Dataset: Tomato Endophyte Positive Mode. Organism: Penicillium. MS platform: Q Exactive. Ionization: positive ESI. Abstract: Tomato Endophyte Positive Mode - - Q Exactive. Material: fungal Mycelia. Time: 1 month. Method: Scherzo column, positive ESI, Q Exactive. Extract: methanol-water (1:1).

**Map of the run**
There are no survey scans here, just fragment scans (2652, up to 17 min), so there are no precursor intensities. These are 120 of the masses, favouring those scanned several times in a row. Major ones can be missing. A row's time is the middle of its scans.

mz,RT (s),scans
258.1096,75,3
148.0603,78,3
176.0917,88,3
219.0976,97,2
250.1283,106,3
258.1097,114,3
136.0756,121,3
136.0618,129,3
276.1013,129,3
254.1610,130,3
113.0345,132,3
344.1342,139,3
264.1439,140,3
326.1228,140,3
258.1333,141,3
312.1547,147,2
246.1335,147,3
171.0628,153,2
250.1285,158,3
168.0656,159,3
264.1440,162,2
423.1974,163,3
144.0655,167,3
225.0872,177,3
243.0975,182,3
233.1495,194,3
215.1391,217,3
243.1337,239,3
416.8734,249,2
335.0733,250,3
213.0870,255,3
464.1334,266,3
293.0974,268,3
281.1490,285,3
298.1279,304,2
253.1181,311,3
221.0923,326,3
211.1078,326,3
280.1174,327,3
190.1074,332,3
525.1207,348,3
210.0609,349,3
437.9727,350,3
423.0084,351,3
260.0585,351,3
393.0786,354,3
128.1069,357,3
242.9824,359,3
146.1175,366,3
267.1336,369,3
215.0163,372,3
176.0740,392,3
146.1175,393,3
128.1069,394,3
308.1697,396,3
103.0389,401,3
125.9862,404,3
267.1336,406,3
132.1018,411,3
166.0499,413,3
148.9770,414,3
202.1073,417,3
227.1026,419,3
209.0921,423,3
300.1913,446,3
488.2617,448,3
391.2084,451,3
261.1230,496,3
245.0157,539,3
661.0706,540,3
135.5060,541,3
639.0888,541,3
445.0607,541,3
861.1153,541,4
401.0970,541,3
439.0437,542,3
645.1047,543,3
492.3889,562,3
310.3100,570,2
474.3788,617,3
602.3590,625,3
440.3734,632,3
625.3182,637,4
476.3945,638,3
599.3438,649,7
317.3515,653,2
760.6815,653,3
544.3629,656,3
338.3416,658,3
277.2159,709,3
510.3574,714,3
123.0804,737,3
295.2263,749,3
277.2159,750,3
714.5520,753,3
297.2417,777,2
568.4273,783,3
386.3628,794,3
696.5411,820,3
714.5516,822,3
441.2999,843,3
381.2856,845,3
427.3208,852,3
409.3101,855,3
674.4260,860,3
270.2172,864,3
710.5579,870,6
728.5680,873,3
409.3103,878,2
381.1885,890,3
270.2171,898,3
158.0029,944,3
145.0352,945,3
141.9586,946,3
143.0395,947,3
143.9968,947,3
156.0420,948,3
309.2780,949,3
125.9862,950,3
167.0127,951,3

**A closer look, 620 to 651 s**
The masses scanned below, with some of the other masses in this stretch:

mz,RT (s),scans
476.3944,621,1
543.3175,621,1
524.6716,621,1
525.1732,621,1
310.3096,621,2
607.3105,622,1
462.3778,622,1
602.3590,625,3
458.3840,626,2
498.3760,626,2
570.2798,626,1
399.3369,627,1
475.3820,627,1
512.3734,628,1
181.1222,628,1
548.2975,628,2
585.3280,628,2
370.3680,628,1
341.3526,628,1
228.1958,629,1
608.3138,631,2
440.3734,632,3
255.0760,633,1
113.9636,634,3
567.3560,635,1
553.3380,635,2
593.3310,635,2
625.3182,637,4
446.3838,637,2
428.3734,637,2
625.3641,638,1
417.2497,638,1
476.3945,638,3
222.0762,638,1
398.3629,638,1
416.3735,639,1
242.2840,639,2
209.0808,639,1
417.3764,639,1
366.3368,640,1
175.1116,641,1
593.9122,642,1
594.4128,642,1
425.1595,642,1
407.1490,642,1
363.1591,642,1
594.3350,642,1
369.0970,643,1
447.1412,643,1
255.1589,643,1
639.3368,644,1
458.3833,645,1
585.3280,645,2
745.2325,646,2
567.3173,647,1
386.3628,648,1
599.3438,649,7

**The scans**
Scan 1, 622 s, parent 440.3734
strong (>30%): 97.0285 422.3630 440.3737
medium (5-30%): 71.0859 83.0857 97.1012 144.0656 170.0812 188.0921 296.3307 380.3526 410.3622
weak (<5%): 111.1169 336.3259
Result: Tentative composition C26H50NO4+. Estimated probability 0.81.
Annotated peaks:
m/z 71.0859 C5H11+
m/z 83.0857 C6H11+
m/z 97.0285 C5H5O2+
m/z 97.1012 C7H13+
m/z 111.1169 C8H15+
m/z 144.0656 C6H10NO3+
m/z 170.0812 C8H12NO3+
m/z 188.0921 C8H14NO4+
m/z 296.3307 C20H42N+
m/z 336.3259 C22H42NO+
m/z 380.3526 C24H46NO2+ (loss of C2H4O2)
m/z 410.3622 C25H48NO3+ (loss of CH2O)
m/z 422.3630 C26H48NO3+ (loss of H2O)
m/z 440.3737 precursor

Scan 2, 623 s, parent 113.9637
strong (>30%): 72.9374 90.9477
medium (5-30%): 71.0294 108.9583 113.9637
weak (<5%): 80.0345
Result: Likely iron adduct ion: FeC2H4NO+. Estimated probability 0.97.

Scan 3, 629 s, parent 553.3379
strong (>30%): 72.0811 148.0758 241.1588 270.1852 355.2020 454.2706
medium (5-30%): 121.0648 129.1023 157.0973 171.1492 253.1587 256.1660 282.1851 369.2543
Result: Small ions: 171.1492 C9H19N2O+, 157.0973 C7H13N2O2+, 129.1023 C6H13N2O+, 121.0648 C8H9O+, 72.0811 C4H10N+. Candidate ion formulas, none certain: C31H45N4O5+ 0.17.

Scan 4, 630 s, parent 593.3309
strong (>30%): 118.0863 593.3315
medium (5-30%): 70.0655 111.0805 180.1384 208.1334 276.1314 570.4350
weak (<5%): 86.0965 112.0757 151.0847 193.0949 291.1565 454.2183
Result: Small ions: 118.0863 C5H12NO2+, 112.0757 C6H10NO+, 111.0805 C7H11O+, 86.0965 C5H12N+, 70.0655 C4H8N+. Often a marker: 70.0655 (proline immonium); isomers are possible.

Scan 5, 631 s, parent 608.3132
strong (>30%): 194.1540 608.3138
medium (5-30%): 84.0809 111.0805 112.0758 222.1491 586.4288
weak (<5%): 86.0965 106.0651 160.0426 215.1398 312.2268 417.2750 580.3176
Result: Losses from the precursor: CO to 580.3176. Small ions: 112.0758 C6H10NO+, 111.0805 C7H11O+, 106.0651 C7H8N+, 86.0965 C5H12N+, 84.0809 C5H10N+. Often a marker: 84.0809 (lysine or pipecolate immonium); isomers are possible.

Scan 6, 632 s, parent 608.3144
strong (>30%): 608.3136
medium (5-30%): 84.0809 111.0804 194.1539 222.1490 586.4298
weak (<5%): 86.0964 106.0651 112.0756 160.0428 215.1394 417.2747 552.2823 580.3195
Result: Losses from the precursor: CO to 580.3195. Small ions: 112.0756 C6H10NO+, 111.0804 C7H11O+, 106.0651 C7H8N+, 86.0964 C5H12N+, 84.0809 C5H10N+. Often a marker: 84.0809 (lysine or pipecolate immonium); isomers are possible.

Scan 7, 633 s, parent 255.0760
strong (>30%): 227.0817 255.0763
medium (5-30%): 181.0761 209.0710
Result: C14H11N2O3+; most likely C14H10N2O3 as [M+H]+. No structure assigned. Estimated probability 1.00.
Annotated peaks:
m/z 181.0761 C12H9N2+ (loss of C2H2O3)
m/z 209.0710 C13H9N2O+ (loss of CH2O2)
m/z 227.0817 C13H11N2O2+ (loss of CO)
m/z 255.0763 precursor
Structure candidates for C14H10N2O3 [M+H]+, most likely first:
9H-Pyrido(3,4-b)indole-3-carboxylic acid, 1-acetyl-, CC(=O)c1nc(C(=O)O)cc2c1[nH]c1ccccc12 15%
O=C(O)c1cc2c([nH]c3ccccc32)c(C=CO)n1 (in silico) 5%
5-methyl-4-oxo-1H-1,10-phenanthroline-2-carboxylic acid, Cc1cc2cccnc2c2[nH]c(C(=O)O)cc(=O)c12 3%
none of these 77%

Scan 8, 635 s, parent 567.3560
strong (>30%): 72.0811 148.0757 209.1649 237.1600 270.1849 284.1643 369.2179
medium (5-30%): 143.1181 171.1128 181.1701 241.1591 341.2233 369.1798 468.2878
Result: Small ions: 171.1128 C8H15N2O2+, 143.1181 C7H15N2O+, 72.0811 C4H10N+.

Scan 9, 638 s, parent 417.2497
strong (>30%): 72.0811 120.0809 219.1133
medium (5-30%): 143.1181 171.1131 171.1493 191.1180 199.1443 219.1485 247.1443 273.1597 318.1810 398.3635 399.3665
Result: Small ions: 171.1493 C9H19N2O+, 171.1131 C8H15N2O2+, 143.1181 C7H15N2O+, 120.0809 C8H10N+, 72.0811 C4H10N+. Often a marker: 120.0809 (phenylalanine immonium); isomers are possible. Candidate ion formulas, none certain: C22H33N4O4+ 0.17.

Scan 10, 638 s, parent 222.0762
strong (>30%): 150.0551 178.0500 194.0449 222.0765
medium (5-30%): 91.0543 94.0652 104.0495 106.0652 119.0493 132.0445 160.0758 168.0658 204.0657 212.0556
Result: Ion formula C11H12NO4+; adduct and structure open. Estimated probability 0.99.
Annotated peaks:
m/z 91.0543 C7H7+
m/z 94.0652 C6H8N+
m/z 104.0495 C7H6N+
m/z 106.0652 C7H8N+
m/z 119.0493 C8H7O+
m/z 132.0445 C8H6NO+ (loss of C3H6O3)
m/z 150.0551 C8H8NO2+ (loss of C3H4O2)
m/z 160.0758 C10H10NO+ (loss of CH2O3)
m/z 168.0658 C8H10NO3+ (loss of C3H2O)
m/z 178.0500 C9H8NO3+ (loss of C2H4O)
m/z 194.0449 C9H8NO4+ (loss of C2H4)
m/z 204.0657 C11H10NO3+ (loss of H2O)
m/z 222.0765 precursor

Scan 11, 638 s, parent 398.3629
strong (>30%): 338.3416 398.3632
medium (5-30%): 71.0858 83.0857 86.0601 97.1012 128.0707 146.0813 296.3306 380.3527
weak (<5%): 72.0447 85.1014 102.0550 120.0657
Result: Ion formula C24H48NO3+; adduct and structure open. Estimated probability 0.99.
Annotated peaks:
m/z 71.0858 C5H11+
m/z 72.0447 C3H6NO+
m/z 83.0857 C6H11+
m/z 85.1014 C6H13+
m/z 86.0601 C4H8NO+
m/z 97.1012 C7H13+
m/z 102.0550 C4H8NO2+
m/z 120.0657 C4H10NO3+
m/z 128.0707 C6H10NO2+
m/z 146.0813 C6H12NO3+
m/z 296.3306 C20H42N+
m/z 338.3416 C22H44NO+ (loss of C2H4O2)
m/z 380.3527 C24H46NO2+ (loss of H2O)
m/z 398.3632 precursor

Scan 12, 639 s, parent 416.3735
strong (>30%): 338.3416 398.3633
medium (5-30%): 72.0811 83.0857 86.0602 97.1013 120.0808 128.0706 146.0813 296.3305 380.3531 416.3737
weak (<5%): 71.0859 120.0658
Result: C24H50NO4+; most likely C24H49NO4 as [M+H]+. No structure assigned. Estimated probability 0.94.
Annotated peaks:
m/z 72.0811 C4H10N+
m/z 83.0857 C6H11+
m/z 86.0602 C4H8NO+
m/z 97.1013 C7H13+
m/z 120.0658 C4H10NO3+
m/z 120.0808 C8H10N+
m/z 128.0706 C6H10NO2+
m/z 146.0813 C6H12NO3+
m/z 296.3305 C20H42N+
m/z 338.3416 C22H44NO+ (loss of C2H6O3)
m/z 380.3531 C24H46NO2+ (loss of 2 H2O)
m/z 398.3633 C24H48NO3+ (loss of H2O)
m/z 416.3737 precursor

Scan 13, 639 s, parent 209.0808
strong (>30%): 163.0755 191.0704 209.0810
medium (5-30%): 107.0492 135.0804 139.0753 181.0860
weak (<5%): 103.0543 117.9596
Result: C11H13O4+; most likely C11H12O4 as [M+H]+. No structure assigned. Estimated probability 0.98.
Annotated peaks:
m/z 107.0492 C7H7O+
m/z 135.0804 C9H11O+ (loss of C2H2O3)
m/z 139.0753 C8H11O2+ (loss of C3H2O2)
m/z 163.0755 C10H11O2+ (loss of CH2O2)
m/z 181.0860 C10H13O3+ (loss of CO)
m/z 191.0704 C11H11O3+ (loss of H2O)
m/z 209.0810 precursor
Structure candidates for C11H12O4 [M+H]+, most likely first:
8-hydroxy-6-methoxy-7-methyl-3,4-dihydroisochromen-1-one, COc1cc2c(c(O)c1C)C(=O)OCC2 21%
8-hydroxy-6-methoxy-5-methyl-3,4-dihydroisochromen-1-one, COc1cc(O)c2c(c1C)CCOC2=O 9%
3-hydroxy-6-methoxy-4,5-dimethylphthalaldehyde, COc1c(C)c(C)c(O)c(C=O)c1C=O 3%
none of these 67%

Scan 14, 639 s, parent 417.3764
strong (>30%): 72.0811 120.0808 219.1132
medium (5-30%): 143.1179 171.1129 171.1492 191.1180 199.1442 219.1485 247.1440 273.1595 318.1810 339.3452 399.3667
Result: C24H50NO4+; most likely C24H49NO4 as [M+H]+. No structure assigned. The selected precursor is its M+1 isotope peak. Estimated probability 0.85.

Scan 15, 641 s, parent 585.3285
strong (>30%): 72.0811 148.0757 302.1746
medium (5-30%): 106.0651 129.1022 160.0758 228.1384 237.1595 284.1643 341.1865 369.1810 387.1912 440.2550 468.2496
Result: C31H45N4O7+; most likely C31H44N4O7 as [M+H]+. No structure assigned. Estimated probability 0.76.
Annotated peaks:
m/z 72.0811 C4H10N+
m/z 106.0651 C7H8N+
m/z 129.1022 C6H13N2O+
m/z 148.0757 C9H10NO+
m/z 160.0758 C10H10NO+
m/z 228.1384 C15H18NO+
m/z 237.1595 C13H21N2O2+
m/z 284.1643 C18H22NO2+
m/z 302.1746 C18H24NO3+
m/z 341.1865 C20H25N2O3+
m/z 369.1810 C21H25N2O4+
m/z 387.1912 C21H27N2O5+
m/z 440.2550 C25H34N3O4+
m/z 468.2496 C26H34N3O5+

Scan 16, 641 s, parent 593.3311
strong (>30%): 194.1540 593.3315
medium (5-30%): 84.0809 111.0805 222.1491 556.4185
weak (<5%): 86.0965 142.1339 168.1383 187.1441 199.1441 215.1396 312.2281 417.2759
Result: Small ions: 168.1383 C10H18NO+, 142.1339 C7H16N3+, 111.0805 C7H11O+, 86.0965 C5H12N+, 84.0809 C5H10N+. Often a marker: 84.0809 (lysine or pipecolate immonium); isomers are possible.

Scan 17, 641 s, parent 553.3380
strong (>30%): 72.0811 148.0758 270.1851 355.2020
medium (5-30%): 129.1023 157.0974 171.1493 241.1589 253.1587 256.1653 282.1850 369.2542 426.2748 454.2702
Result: Small ions: 171.1493 C9H19N2O+, 157.0974 C7H13N2O2+, 129.1023 C6H13N2O+, 72.0811 C4H10N+. Candidate ion formulas, none certain: C31H45N4O5+ 0.17.

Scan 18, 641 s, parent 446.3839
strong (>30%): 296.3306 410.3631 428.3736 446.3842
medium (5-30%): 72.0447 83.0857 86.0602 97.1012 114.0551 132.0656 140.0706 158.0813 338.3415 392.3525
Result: C25H52NO5+; most likely C25H51NO5 as [M+H]+. No structure assigned. Estimated probability 0.78.
Annotated peaks:
m/z 72.0447 C3H6NO+
m/z 83.0857 C6H11+
m/z 86.0602 C4H8NO+
m/z 97.1012 C7H13+
m/z 114.0551 C5H8NO2+
m/z 132.0656 C5H10NO3+
m/z 140.0706 C7H10NO2+
m/z 158.0813 C7H12NO3+
m/z 296.3306 C20H42N+
m/z 338.3415 C22H44NO+
m/z 392.3525 C25H46NO2+ (loss of 3 H2O)
m/z 410.3631 C25H48NO3+ (loss of 2 H2O)
m/z 428.3736 C25H50NO4+ (loss of H2O)
m/z 446.3842 precursor

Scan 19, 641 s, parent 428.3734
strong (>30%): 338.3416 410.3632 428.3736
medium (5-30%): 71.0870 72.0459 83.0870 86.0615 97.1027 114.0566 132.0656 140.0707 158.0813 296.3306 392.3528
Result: Comes out with scan 18, and the two masses fit one molecule, C25H51NO5, as [M+H]+ there and [M+H-H2O]+ here. That would make the ion C25H50NO4+.
Annotated peaks:
m/z 132.0656 C5H10NO3+
m/z 140.0707 C7H10NO2+
m/z 158.0813 C7H12NO3+
m/z 296.3306 C20H42N+
m/z 338.3416 C22H44NO+ (loss of C3H6O3)
m/z 392.3528 C25H46NO2+ (loss of 2 H2O)
m/z 410.3632 C25H48NO3+ (loss of H2O)
m/z 428.3736 precursor

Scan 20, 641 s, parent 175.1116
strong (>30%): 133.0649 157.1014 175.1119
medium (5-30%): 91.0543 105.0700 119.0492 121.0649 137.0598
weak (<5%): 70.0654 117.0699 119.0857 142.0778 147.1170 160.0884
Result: Ion formula C12H15O+; adduct and structure open. Estimated probability 1.00.
Annotated peaks:
m/z 91.0543 C7H7+ (loss of C5H8O)
m/z 105.0700 C8H9+ (loss of C4H6O)
m/z 117.0699 C9H9+ (loss of C3H6O)
m/z 119.0492 C8H7O+ (loss of C4H8)
m/z 119.0857 C9H11+ (loss of C3H4O)
m/z 121.0649 C8H9O+ (loss of C4H6)
m/z 133.0649 C9H9O+ (loss of C3H6)
m/z 142.0778 C11H10+•
m/z 147.1170 C11H15+ (loss of CO)
m/z 157.1014 C12H13+ (loss of H2O)
m/z 175.1119 precursor

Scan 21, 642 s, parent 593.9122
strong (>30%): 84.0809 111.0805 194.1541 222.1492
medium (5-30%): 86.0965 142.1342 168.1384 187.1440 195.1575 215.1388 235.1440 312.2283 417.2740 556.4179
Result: Small ions: 168.1384 C10H18NO+, 142.1342 C7H16N3+, 111.0805 C7H11O+, 86.0965 C5H12N+, 84.0809 C5H10N+. Often a marker: 84.0809 (lysine or pipecolate immonium); isomers are possible.

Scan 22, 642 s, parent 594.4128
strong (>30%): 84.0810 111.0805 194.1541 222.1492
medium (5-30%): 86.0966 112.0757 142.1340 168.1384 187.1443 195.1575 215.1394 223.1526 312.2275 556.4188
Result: Tentative composition C30H61NO8P+. Estimated probability 0.55.
Annotated peaks:
m/z 84.0810 C5H10N+
m/z 86.0966 C5H12N+
m/z 111.0805 C7H11O+
m/z 112.0757 C6H10NO+
m/z 168.1384 C10H18NO+
m/z 194.1541 C12H20NO+
m/z 222.1492 C13H20NO2+

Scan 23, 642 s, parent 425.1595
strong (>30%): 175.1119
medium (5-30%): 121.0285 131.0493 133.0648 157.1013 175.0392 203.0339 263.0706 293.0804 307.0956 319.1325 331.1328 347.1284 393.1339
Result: Tentatively Butyrolactone I, COC(=O)C1(Cc2ccc(O)c(CC=C(C)C)c2)OC(=O)C(O)=C1c1ccc(O)cc1 or a related isomer (C24H24O7, [M+H]+). Estimated probability 0.67.
Annotated peaks:
m/z 121.0285 C7H5O2+
m/z 131.0493 C9H7O+
m/z 133.0648 C9H9O+
m/z 157.1013 C12H13+
m/z 175.0392 C10H7O3+
m/z 175.1119 C12H15O+
m/z 203.0339 C11H7O4+
m/z 263.0706 C17H11O3+
m/z 293.0804 C18H13O4+
m/z 307.0956 C19H15O4+
m/z 319.1325 C21H19O3+
m/z 331.1328 C22H19O3+ (loss of C2H6O4)
m/z 347.1284 C22H19O4+ (loss of C2H6O3)
m/z 393.1339 C23H21O6+ (loss of CH4O)

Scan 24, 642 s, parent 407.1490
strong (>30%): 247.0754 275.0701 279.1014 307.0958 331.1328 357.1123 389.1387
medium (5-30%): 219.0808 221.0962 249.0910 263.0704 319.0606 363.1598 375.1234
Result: Elutes with scan 23, and together they fit one molecule, C24H24O7, as [M+H]+ there and [M+H-H2O]+ here. The ion is then C24H23O6+.
Annotated peaks:
m/z 219.0808 C16H11O+
m/z 221.0962 C16H13O+
m/z 247.0754 C17H11O2+
m/z 249.0910 C17H13O2+
m/z 263.0704 C17H11O3+
m/z 275.0701 C18H11O3+
m/z 279.1014 C18H15O3+
m/z 307.0958 C19H15O4+
m/z 319.0606 C19H11O5+ (loss of C5H12O)
m/z 331.1328 C22H19O3+ (loss of C2H4O3)
m/z 357.1123 C23H17O4+
m/z 363.1598 C23H23O4+ (loss of CO2)
m/z 375.1234 C23H19O5+ (loss of CH4O)
m/z 389.1387 C24H21O5+ (loss of H2O)
Structure candidates for C24H24O7 [M+H-H2O]+, most likely first:
Butyrolactone I, COC(=O)C1(Cc2ccc(O)c(CC=C(C)C)c2)OC(=O)C(O)=C1c1ccc(O)cc1 12%
none of these 88%

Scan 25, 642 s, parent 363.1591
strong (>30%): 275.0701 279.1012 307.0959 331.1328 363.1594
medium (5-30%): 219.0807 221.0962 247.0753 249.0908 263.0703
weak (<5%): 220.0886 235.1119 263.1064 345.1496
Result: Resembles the [M+H-H2O]+ spectrum of Butyrolactone I (COC(=O)C1(Cc2ccc(O)c(CC=C(C)C)c2)OC(=O)C(O)=C1c1ccc(O)cc1, m/z 407.1489); the precursor differs by -CO2. That gives C23H23O4+. The link is tentative.
Annotated peaks:
m/z 219.0807 C16H11O+
m/z 221.0962 C16H13O+
m/z 235.1119 C17H15O+
m/z 247.0753 C17H11O2+
m/z 249.0908 C17H13O2+
m/z 263.0703 C17H11O3+
m/z 263.1064 C18H15O2+
m/z 275.0701 C18H11O3+ (loss of C5H12O)
m/z 279.1012 C18H15O3+ (loss of C5H8O)
m/z 307.0959 C19H15O4+ (loss of C4H8)
m/z 331.1328 C22H19O3+ (loss of CH4O)
m/z 345.1496 C23H21O3+ (loss of H2O)
m/z 363.1594 precursor

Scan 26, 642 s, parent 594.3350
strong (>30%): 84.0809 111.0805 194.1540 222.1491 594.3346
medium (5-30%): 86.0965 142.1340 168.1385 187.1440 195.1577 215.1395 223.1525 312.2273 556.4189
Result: Small ions: 168.1385 C10H18NO+, 142.1340 C7H16N3+, 111.0805 C7H11O+, 86.0965 C5H12N+, 84.0809 C5H10N+. Often a marker: 84.0809 (lysine or pipecolate immonium); isomers are possible. Candidate ion formulas, none certain: C25H48N5O11+ 0.13.

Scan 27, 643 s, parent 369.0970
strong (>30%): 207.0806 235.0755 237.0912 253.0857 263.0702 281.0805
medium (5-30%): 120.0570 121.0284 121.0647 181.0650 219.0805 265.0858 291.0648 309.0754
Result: Ion formula C20H17O7+; adduct and structure open. Estimated probability 1.00.
Annotated peaks:
m/z 120.0570 C8H8O+•
m/z 121.0284 C7H5O2+
m/z 121.0647 C8H9O+
m/z 181.0650 C13H9O+
m/z 207.0806 C15H11O+
m/z 219.0805 C16H11O+
m/z 235.0755 C16H11O2+
m/z 237.0912 C16H13O2+
m/z 253.0857 C16H13O3+
m/z 263.0702 C17H11O3+
m/z 265.0858 C17H13O3+
m/z 281.0805 C17H13O4+ (loss of C3H4O3)
m/z 291.0648 C18H11O4+ (loss of C2H6O3)
m/z 309.0754 C18H13O5+ (loss of C2H4O2)

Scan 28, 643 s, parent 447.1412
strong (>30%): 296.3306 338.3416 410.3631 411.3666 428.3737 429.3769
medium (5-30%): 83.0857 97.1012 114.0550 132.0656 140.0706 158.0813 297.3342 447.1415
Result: Elutes with scan 23, and together they fit one molecule, C24H24O7, as [M+H]+ there and [M+Na]+ here. The ion is then C24H24NaO7+.

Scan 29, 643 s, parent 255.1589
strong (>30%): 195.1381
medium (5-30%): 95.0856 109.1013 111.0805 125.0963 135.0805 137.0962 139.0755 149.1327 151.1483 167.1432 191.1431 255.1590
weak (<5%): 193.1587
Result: Ion formula C14H23O4+; adduct and structure open. Estimated probability 0.99.
Annotated peaks:
m/z 95.0856 C7H11+
m/z 109.1013 C8H13+
m/z 111.0805 C7H11O+
m/z 125.0963 C8H13O+
m/z 135.0805 C9H11O+
m/z 137.0962 C9H13O+
m/z 139.0755 C8H11O2+
m/z 149.1327 C11H17+
m/z 151.1483 C11H19+
m/z 167.1432 C11H19O+ (loss of C3H4O3)
m/z 191.1431 C13H19O+ (loss of CH2O2 + H2O)
m/z 193.1587 C13H21O+ (loss of CH2O3)
m/z 195.1381 C12H19O2+ (loss of C2H4O2)
m/z 255.1590 precursor

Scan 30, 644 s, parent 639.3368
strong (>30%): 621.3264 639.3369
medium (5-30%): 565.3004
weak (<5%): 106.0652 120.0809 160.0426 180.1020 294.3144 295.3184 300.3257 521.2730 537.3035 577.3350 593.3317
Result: Losses from the precursor: H2O to 621.3264, CH2O2 to 593.3317. Small ions: 120.0809 C8H10N+. Candidate ion formulas, none certain: C32H48N4NaO8+ 0.19.

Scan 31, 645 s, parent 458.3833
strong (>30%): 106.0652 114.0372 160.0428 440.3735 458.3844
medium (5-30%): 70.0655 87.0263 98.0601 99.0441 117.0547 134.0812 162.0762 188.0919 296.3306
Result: Tentative composition C26H52NO5+. This ion alone may not settle the call. Estimated probability 0.90.
Annotated peaks:
m/z 70.0655 C4H8N+
m/z 98.0601 C5H8NO+
m/z 99.0441 C5H7O2+
m/z 106.0652 C7H8N+
m/z 117.0547 C5H9O3+
m/z 134.0812 C5H12NO3+
m/z 162.0762 C6H12NO4+
m/z 188.0919 C8H14NO4+
m/z 296.3306 C20H42N+
m/z 440.3735 C26H50NO4+ (loss of H2O)
m/z 458.3844 precursor

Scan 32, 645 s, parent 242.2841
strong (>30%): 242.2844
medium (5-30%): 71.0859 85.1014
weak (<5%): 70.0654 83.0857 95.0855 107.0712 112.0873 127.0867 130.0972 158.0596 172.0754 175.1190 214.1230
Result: Ion formula C16H36N+; adduct and structure open. Estimated probability 1.00. Likely class: Organonitrogen compounds.
Annotated peaks:
m/z 71.0859 C5H11+
m/z 85.1014 C6H13+
m/z 242.2844 precursor

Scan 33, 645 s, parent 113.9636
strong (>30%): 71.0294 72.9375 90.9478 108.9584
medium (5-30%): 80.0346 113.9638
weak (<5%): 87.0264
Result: Likely iron adduct ion: FeC2H4NO+. Estimated probability 0.97.

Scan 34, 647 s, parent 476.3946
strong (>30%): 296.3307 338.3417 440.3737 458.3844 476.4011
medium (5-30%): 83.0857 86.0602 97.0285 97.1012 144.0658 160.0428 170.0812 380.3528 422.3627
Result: C26H54NO6+; most likely C26H53NO6 as [M+H]+. No structure assigned. Estimated probability 0.98.
Annotated peaks:
m/z 83.0857 C6H11+
m/z 86.0602 C4H8NO+
m/z 97.0285 C5H5O2+
m/z 97.1012 C7H13+
m/z 144.0658 C6H10NO3+
m/z 170.0812 C8H12NO3+
m/z 296.3307 C20H42N+
m/z 338.3417 C22H44NO+
m/z 380.3528 C24H46NO2+
m/z 422.3627 C26H48NO3+ (loss of 3 H2O)
m/z 440.3737 C26H50NO4+ (loss of 2 H2O)
m/z 458.3844 C26H52NO5+ (loss of H2O)
Structure candidates for C26H53NO6 [M+H]+, most likely first:
CCCCCCCCCCCCCCCCCC(O)C(C)NC(C=O)C(O)C(O)C(O)CO (in silico) 10%
CCCCCCCCCCCCCCCCCCC(O)CNC(C=O)C(O)C(O)C(O)CO (in silico) 4%
none of these 86%

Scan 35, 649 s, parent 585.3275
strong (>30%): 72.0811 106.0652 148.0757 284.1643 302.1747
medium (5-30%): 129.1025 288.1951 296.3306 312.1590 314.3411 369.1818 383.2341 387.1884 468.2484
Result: Tentative composition C31H45N4O7+. A better scan would help confirm this. Estimated probability 0.83.
Annotated peaks:
m/z 72.0811 C4H10N+
m/z 106.0652 C7H8N+
m/z 129.1025 C6H13N2O+
m/z 148.0757 C9H10NO+
m/z 284.1643 C18H22NO2+
m/z 288.1951 C18H26NO2+
m/z 302.1747 C18H24NO3+
m/z 312.1590 C19H22NO3+
m/z 369.1818 C21H25N2O4+
m/z 383.2341 C23H31N2O3+
m/z 387.1884 C16H27N4O7+
m/z 468.2484 C26H34N3O5+

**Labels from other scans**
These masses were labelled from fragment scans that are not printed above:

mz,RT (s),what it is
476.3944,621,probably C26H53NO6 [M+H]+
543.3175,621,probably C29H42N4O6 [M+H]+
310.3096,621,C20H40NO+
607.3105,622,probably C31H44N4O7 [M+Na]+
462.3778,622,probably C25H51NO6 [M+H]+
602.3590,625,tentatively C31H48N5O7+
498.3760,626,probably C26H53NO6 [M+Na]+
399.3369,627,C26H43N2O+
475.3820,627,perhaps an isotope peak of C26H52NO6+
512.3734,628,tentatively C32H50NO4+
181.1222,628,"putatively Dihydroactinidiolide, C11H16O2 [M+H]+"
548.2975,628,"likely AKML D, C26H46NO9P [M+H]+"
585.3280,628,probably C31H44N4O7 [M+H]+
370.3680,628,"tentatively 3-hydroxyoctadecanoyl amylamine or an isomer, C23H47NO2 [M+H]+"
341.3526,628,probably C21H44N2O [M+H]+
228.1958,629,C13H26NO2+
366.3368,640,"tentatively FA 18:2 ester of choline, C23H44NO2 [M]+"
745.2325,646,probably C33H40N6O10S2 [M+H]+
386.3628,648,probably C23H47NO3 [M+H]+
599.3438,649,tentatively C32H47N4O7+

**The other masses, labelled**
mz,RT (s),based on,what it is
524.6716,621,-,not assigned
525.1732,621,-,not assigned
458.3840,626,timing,probably [M+H-H2O]+ of the molecule that gives 476.3944 (C26H53NO6)
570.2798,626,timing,probably [M+Na]+ of the molecule that gives 548.2975 (likely AKML D)
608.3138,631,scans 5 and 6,not assigned
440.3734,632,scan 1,tentatively C26H50NO4+
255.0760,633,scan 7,probably C14H10N2O3 [M+H]+
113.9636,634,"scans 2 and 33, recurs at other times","probably an iron adduct ion (perhaps background, or a peak's tail)"
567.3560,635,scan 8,not assigned
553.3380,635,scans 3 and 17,not assigned
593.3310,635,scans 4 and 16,not assigned
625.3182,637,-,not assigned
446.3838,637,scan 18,probably C25H51NO5 [M+H]+
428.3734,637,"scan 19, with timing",probably [M+H-H2O]+ of the molecule that gives 446.3838 (C25H51NO5)
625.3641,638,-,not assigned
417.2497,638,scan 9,not assigned
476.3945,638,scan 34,probably C26H53NO6 [M+H]+
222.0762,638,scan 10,C11H12NO4+
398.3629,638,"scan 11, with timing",probably [M+H-H2O]+ of the molecule that gives 416.3735 (C24H49NO4)
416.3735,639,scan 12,probably C24H49NO4 [M+H]+
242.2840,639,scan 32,C16H36N+
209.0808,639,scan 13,probably C11H12O4 [M+H]+
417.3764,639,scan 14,perhaps an isotope peak of C24H50NO4+
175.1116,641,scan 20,C12H15O+
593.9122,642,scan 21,not assigned
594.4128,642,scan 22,tentatively C30H61NO8P+
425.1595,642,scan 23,"tentatively Butyrolactone I or an isomer, C24H24O7 [M+H]+"
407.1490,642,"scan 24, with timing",probably [M+H-H2O]+ of the molecule that gives 425.1595 (tentatively Butyrolactone I or an isomer)
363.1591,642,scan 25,C23H23O4+
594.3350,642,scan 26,not assigned
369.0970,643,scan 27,C20H17O7+
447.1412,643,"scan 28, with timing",probably [M+Na]+ of the molecule that gives 425.1595 (tentatively Butyrolactone I or an isomer)
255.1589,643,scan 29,C14H23O4+
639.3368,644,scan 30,not assigned
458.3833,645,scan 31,tentatively C26H52NO5+
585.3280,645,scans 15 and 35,probably C31H44N4O7 [M+H]+
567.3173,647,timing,probably [M+H-H2O]+ of the molecule that gives 585.3280 (C31H44N4O7)

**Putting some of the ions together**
- At 621 s, 2 masses probably come from one molecule, C26H53NO6: 476.3944 [M+H]+ and 458.3840 [M+H-H2O]+.
- At 628 s, 2 masses probably come from one molecule, likely AKML D (C26H46NO9P): 548.2975 [M+H]+ and 570.2798 [M+Na]+.
- At 637 s, 2 masses probably come from one molecule, C25H51NO5: 446.3838 [M+H]+ and 428.3734 [M+H-H2O]+.
- At 639 s, 2 masses probably come from one molecule, C24H49NO4: 416.3735 [M+H]+ and 398.3629 [M+H-H2O]+.
- At 642 s, 3 masses probably come from one molecule, tentatively Butyrolactone I or an isomer (C24H24O7): 425.1595 [M+H]+, 447.1412 [M+Na]+ and 407.1490 [M+H-H2O]+.
- At 645 s, 2 masses probably come from one molecule, C31H44N4O7: 585.3280 [M+H]+ and 567.3173 [M+H-H2O]+.